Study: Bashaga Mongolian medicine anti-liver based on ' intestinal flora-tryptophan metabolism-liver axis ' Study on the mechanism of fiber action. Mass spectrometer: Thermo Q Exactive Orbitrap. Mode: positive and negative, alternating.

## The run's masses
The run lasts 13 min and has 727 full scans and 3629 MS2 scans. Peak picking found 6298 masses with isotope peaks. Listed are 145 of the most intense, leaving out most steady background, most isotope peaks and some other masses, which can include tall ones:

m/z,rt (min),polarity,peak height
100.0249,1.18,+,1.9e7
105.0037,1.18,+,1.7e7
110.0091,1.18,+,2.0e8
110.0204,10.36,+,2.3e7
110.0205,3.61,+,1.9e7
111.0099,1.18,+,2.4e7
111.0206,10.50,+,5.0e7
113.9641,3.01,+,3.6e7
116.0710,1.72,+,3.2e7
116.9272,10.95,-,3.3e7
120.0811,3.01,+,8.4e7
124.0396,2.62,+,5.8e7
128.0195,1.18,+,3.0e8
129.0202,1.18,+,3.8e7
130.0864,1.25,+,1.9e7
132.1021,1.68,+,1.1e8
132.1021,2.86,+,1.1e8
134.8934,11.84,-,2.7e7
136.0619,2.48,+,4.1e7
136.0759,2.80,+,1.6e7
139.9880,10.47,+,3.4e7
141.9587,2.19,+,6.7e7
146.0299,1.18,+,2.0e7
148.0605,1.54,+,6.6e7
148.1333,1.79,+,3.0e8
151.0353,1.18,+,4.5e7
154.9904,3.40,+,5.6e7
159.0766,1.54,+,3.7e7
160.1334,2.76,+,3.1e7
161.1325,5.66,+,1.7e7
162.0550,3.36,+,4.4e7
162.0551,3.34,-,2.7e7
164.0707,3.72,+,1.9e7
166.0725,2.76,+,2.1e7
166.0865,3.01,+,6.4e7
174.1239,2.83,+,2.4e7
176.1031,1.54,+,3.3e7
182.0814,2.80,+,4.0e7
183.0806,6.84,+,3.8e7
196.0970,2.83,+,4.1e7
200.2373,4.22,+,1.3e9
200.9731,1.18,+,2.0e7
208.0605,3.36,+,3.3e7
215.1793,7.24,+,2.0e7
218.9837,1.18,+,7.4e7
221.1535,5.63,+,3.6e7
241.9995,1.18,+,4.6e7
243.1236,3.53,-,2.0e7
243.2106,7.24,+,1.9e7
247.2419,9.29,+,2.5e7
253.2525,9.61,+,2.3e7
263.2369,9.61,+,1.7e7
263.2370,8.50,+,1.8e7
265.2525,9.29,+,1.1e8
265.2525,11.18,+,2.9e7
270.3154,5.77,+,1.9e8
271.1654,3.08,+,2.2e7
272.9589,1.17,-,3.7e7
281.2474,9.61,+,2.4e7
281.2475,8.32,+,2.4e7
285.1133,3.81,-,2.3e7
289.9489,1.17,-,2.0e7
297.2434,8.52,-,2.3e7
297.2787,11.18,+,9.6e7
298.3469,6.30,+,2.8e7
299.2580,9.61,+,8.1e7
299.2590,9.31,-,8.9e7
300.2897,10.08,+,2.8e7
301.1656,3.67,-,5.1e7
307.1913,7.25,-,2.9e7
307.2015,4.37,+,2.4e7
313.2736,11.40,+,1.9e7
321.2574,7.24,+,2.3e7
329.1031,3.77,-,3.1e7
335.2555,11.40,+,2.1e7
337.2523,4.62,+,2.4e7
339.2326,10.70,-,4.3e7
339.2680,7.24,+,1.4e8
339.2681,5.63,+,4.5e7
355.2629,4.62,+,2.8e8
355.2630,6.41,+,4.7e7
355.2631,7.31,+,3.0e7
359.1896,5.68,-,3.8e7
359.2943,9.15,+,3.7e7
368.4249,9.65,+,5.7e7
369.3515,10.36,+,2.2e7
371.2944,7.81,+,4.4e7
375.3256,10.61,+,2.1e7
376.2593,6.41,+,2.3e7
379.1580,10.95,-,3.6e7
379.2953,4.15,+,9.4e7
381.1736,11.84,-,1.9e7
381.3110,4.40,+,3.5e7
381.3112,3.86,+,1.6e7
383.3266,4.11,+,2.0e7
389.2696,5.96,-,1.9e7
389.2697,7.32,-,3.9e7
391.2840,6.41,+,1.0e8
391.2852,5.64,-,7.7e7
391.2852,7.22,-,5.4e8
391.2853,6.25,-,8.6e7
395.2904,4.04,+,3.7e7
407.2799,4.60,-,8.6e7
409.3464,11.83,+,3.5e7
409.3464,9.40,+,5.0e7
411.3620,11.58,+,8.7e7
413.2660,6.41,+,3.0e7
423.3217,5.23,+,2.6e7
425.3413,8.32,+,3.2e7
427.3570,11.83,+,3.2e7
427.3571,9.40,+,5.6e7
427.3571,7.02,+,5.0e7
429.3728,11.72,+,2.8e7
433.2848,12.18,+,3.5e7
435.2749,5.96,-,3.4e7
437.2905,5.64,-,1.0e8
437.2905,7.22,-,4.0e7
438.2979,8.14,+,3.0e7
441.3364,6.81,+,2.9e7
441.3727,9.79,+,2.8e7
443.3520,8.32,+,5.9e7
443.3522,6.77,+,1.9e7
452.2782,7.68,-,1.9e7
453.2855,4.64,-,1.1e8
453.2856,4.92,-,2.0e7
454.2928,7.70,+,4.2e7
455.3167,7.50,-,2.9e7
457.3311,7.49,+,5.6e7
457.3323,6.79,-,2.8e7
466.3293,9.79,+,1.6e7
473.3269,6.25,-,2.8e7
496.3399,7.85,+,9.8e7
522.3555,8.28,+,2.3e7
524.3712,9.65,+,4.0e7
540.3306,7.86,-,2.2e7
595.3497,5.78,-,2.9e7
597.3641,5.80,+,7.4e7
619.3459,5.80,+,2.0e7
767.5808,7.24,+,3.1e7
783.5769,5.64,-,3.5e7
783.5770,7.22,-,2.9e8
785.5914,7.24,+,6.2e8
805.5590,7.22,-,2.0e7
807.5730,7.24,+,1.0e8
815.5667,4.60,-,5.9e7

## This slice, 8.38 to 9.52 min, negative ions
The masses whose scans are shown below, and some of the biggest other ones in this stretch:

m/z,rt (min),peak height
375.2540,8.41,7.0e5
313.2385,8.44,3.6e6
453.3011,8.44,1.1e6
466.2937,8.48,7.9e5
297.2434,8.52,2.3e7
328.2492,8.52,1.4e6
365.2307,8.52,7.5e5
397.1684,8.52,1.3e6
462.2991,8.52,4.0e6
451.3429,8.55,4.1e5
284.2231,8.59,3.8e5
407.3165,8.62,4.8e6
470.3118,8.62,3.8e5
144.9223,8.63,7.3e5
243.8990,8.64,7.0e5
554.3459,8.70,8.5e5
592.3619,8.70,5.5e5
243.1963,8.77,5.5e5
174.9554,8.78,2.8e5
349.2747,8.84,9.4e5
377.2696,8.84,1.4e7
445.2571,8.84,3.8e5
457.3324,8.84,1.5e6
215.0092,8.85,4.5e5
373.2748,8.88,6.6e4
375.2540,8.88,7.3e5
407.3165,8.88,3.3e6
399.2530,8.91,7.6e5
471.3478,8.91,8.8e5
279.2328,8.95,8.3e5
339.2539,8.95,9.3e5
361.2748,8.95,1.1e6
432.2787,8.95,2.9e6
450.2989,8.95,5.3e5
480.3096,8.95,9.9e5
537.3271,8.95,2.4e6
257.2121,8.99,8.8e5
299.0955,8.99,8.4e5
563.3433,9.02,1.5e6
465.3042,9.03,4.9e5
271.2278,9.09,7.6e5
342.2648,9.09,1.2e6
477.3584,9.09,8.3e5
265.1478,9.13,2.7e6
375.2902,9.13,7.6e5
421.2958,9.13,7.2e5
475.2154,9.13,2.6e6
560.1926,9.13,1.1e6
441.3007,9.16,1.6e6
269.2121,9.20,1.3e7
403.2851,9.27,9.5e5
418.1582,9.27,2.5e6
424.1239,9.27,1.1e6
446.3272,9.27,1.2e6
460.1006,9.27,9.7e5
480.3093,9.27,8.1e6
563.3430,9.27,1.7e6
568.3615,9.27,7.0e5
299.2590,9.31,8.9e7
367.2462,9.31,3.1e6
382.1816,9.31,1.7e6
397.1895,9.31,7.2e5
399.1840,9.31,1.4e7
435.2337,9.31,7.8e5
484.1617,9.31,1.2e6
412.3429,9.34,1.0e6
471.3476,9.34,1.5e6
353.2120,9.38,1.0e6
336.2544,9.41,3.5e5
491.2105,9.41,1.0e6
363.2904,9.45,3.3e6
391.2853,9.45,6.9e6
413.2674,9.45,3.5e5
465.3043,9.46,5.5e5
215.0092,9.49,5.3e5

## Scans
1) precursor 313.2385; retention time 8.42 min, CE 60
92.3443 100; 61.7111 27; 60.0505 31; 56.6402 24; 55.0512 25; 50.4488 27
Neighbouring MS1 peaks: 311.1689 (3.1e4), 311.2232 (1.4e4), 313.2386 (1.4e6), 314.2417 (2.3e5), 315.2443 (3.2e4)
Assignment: Ion formula C18H33O4-; adduct and structure open. This scan alone may not settle the call. Some main peaks are unassigned, so the spectrum may be mixed.

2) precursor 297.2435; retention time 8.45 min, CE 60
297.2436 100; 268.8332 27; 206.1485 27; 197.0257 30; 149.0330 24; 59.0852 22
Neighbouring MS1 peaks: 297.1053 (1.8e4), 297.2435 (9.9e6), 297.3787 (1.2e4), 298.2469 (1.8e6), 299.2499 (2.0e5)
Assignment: Ion formula C18H33O3-; adduct and structure open.

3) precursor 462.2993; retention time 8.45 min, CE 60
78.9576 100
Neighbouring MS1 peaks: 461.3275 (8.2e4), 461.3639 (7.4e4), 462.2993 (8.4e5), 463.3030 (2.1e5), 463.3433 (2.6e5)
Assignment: Best ion formula, uncertain: C23H45NO6P-. This scan alone may not settle the call.

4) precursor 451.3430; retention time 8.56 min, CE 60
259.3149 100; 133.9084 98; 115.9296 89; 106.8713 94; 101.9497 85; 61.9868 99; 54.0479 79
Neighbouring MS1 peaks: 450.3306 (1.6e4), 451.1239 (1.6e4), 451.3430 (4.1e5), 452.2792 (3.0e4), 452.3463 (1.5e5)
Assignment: Best ion formula, uncertain: C27H47O5-. Some main peaks are unassigned, so the spectrum may be mixed.

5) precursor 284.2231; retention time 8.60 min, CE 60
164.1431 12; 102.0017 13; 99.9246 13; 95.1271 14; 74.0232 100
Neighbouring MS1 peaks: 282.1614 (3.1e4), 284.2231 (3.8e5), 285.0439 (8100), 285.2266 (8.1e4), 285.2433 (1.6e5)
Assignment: Best ion formula, uncertain: C16H30NO3-. Some main peaks are unassigned, so the spectrum may be mixed.

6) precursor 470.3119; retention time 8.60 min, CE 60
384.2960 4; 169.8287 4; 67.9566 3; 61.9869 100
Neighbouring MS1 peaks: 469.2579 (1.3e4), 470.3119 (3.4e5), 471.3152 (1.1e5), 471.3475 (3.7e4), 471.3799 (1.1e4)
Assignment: Best ion formula, uncertain: C25H44NO7-.

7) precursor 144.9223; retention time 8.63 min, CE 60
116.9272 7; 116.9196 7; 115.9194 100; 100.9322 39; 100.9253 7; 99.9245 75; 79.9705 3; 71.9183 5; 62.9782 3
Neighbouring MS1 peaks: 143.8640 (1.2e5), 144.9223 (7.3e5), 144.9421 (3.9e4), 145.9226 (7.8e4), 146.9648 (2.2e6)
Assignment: Likely inorganic or metal-containing ion. Estimated probability 0.80.

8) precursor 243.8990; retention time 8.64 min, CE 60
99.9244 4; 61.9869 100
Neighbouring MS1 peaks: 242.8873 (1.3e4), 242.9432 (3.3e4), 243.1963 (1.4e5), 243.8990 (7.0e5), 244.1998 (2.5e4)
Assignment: Likely inorganic or metal-containing ion. Estimated probability 0.65.

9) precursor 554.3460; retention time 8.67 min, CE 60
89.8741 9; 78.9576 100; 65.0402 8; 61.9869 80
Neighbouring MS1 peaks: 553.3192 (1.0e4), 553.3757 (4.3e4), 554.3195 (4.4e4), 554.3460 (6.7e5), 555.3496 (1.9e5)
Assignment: Best ion formula, uncertain: C26H53NO9P-.

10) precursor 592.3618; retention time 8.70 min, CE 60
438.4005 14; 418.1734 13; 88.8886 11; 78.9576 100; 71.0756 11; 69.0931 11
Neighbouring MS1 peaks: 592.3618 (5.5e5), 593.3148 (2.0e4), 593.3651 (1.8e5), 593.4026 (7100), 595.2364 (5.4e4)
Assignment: Best ion formula, uncertain: C29H55NO9P-.

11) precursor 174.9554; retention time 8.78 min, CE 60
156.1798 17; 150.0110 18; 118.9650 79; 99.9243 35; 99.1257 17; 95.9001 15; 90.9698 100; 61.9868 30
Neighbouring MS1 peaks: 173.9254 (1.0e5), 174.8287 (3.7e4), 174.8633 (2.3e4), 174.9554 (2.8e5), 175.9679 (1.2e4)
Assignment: Likely inorganic or metal-containing ion. Estimated probability 0.80.

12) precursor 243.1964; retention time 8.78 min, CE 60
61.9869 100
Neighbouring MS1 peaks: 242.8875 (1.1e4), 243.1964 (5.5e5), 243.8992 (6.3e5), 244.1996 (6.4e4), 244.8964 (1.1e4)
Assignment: Ion formula C14H27O3-; adduct and structure open. Some main peaks are unassigned, so the spectrum may be mixed. The spectrum may be mixed.

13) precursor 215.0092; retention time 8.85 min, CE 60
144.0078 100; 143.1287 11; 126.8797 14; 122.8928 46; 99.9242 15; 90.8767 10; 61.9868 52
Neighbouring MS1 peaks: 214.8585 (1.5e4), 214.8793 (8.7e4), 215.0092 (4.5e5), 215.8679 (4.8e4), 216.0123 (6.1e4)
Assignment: Likely inorganic or metal-containing ion. Estimated probability 0.80.

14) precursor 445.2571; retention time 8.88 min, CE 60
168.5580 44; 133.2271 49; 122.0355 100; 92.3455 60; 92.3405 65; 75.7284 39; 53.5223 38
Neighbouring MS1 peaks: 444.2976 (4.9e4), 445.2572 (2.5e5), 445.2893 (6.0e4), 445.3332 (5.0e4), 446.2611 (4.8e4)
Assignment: Best ion formula, uncertain: C24H38NaO6-. Another ion of the same compound would help confirm this. Some main peaks are unassigned, so the spectrum may be mixed.

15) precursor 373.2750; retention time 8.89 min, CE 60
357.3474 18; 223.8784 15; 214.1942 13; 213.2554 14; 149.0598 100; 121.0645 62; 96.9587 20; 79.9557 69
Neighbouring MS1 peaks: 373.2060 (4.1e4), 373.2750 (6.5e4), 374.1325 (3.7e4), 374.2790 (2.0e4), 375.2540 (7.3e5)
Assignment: Best ion formula, uncertain: C24H37O3-. Another ion of the same compound would help confirm this.

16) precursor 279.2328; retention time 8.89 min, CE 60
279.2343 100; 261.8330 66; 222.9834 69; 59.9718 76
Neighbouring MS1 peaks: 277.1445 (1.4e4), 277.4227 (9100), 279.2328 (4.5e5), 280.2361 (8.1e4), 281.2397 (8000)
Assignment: Best ion formula, uncertain: C18H31O2-. Some main peaks are unassigned, so the spectrum may be mixed.

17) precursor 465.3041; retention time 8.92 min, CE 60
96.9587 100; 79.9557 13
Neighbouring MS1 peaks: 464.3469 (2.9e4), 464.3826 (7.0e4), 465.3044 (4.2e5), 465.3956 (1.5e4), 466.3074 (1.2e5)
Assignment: Ion formula C27H45O4S-; adduct and structure open.

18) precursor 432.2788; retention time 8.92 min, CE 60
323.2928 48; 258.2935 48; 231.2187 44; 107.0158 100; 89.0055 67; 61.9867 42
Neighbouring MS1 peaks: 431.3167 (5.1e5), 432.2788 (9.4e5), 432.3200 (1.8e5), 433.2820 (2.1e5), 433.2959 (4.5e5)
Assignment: Best ion formula, uncertain: C22H42NO5S-.

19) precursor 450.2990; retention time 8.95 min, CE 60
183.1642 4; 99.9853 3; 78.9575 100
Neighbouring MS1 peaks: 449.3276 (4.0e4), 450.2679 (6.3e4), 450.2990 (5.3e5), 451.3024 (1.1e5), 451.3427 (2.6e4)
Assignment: Best ion formula, uncertain: C22H45NO6P-. Some main peaks are unassigned, so the spectrum may be mixed.

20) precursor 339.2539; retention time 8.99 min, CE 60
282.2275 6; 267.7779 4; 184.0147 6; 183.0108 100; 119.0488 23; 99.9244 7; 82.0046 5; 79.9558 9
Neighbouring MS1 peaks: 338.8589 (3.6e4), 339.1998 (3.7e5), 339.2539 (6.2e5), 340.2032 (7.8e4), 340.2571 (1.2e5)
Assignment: Best ion formula, uncertain: C20H35O4-. Some main peaks are unassigned, so the spectrum may be mixed.

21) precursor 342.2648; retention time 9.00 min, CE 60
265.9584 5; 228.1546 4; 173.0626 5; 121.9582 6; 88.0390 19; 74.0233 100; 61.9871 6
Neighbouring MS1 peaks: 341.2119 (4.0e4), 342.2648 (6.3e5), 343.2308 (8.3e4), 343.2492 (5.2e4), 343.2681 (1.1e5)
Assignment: Best ion formula, uncertain: C19H36NO4-.

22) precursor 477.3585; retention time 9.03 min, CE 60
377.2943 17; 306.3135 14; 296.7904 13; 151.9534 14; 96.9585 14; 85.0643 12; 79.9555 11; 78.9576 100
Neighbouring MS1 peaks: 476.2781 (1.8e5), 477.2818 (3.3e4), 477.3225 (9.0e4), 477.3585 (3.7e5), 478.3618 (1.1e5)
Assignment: Best ion formula, uncertain: C29H49O5-. Some main peaks are unassigned, so the spectrum may be mixed.

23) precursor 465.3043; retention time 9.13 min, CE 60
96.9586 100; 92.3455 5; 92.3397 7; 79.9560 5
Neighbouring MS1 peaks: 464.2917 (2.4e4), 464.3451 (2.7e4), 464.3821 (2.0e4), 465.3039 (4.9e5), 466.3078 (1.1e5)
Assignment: Ion formula C27H45O4S-; adduct and structure open.

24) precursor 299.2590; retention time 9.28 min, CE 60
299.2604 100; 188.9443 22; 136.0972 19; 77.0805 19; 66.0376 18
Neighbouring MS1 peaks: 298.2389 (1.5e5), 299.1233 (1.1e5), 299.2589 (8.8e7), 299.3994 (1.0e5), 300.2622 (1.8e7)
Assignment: Ion formula C18H35O3-; adduct and structure open.

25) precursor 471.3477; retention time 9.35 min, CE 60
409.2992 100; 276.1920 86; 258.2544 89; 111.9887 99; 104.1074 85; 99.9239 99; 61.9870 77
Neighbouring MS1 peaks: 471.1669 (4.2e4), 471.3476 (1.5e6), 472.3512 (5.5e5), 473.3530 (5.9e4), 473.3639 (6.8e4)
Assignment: Best ion formula, uncertain: C30H47O4-. Some main peaks are unassigned, so the spectrum may be mixed.

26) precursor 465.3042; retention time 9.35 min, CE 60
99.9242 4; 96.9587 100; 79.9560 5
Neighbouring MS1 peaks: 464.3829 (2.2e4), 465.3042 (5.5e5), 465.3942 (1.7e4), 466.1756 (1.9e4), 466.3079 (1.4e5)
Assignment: Best ion formula, uncertain: C27H45O4S-.

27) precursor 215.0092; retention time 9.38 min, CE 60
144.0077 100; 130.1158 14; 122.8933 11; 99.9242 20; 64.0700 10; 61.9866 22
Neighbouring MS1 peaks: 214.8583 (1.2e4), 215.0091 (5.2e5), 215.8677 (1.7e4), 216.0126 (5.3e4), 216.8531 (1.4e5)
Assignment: Likely inorganic or metal-containing ion. Estimated probability 0.80.

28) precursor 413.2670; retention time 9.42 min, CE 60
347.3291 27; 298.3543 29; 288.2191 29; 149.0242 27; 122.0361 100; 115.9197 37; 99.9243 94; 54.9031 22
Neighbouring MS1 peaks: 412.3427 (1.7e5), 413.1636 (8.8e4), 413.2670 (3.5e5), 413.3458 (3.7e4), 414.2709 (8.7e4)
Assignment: Best ion formula, uncertain: C24H38NaO4-. Another ion of the same compound would help confirm this. Some main peaks are unassigned, so the spectrum may be mixed.

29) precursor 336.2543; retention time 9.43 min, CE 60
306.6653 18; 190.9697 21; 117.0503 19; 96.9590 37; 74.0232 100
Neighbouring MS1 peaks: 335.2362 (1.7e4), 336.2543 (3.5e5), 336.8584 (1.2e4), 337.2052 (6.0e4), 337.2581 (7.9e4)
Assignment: Best ion formula, uncertain: C20H34NO3-. Some main peaks are unassigned, so the spectrum may be mixed.

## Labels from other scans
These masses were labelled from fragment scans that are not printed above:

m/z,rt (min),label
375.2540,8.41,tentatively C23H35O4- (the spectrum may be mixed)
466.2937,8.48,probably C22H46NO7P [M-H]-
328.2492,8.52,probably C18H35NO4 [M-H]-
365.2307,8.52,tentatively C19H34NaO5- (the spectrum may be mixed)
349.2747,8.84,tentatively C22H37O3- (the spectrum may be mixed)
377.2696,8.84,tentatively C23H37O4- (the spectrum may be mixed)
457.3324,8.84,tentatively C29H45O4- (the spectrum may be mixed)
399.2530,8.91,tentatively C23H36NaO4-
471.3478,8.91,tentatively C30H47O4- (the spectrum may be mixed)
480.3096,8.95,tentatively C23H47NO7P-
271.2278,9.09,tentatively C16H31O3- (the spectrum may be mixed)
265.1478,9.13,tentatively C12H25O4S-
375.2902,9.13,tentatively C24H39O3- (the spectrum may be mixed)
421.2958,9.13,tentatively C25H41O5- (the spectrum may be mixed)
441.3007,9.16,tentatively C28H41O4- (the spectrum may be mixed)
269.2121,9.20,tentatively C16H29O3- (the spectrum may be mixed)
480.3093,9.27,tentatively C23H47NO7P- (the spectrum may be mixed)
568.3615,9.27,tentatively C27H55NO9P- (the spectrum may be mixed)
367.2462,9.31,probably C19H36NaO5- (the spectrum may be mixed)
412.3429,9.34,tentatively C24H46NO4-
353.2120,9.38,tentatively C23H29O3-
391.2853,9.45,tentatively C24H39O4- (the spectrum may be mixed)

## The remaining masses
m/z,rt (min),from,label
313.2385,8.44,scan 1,probably C18H33O4- (the spectrum may be mixed)
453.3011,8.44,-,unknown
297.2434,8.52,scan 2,probably C18H33O3-
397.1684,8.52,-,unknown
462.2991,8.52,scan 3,tentatively C23H45NO6P-
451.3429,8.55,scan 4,tentatively C27H47O5- (the spectrum may be mixed)
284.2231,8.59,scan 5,tentatively C16H30NO3- (the spectrum may be mixed)
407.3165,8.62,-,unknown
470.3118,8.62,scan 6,tentatively C25H44NO7-
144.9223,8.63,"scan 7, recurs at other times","probably an inorganic or metal-containing ion (perhaps background, or a peak's tail)"
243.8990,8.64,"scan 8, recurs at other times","probably an inorganic or metal-containing ion (perhaps background, or a peak's tail)"
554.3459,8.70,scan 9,tentatively C26H53NO9P-
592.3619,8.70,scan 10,tentatively C29H55NO9P-
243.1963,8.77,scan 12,probably C14H27O3- (the spectrum may be mixed)
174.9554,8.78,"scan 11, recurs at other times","probably an inorganic or metal-containing ion (perhaps background, or a peak's tail)"
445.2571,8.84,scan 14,tentatively C24H38NaO6- (the spectrum may be mixed)
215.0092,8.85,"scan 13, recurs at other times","probably an inorganic or metal-containing ion (perhaps background, or a peak's tail)"
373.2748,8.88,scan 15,tentatively C24H37O3-
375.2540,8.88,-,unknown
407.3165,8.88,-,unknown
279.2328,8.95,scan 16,tentatively C18H31O2- (the spectrum may be mixed)
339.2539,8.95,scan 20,tentatively C20H35O4- (the spectrum may be mixed)
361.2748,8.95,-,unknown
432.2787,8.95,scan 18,tentatively C22H42NO5S-
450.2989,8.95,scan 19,tentatively C22H45NO6P- (the spectrum may be mixed)
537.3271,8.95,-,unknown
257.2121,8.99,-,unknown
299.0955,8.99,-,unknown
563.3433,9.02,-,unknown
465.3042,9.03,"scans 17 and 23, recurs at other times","probably C27H45O4S- (perhaps background, or a peak's tail)"
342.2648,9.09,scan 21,tentatively C19H36NO4-
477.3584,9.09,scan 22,tentatively C29H49O5- (the spectrum may be mixed)
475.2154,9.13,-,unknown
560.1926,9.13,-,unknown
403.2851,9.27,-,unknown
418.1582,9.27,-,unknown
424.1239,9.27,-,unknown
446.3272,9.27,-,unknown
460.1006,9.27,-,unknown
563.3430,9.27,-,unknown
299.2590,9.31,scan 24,probably C18H35O3-
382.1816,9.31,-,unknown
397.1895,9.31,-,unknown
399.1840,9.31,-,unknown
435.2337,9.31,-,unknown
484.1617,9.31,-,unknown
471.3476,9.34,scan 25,tentatively C30H47O4- (the spectrum may be mixed)
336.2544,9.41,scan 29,tentatively C20H34NO3- (the spectrum may be mixed)
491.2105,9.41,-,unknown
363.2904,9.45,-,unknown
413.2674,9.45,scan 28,tentatively C24H38NaO4- (the spectrum may be mixed)
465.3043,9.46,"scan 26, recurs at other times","tentatively C27H45O4S- (perhaps background, or a peak's tail)"
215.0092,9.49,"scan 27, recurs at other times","probably an inorganic or metal-containing ion (perhaps background, or a peak's tail)"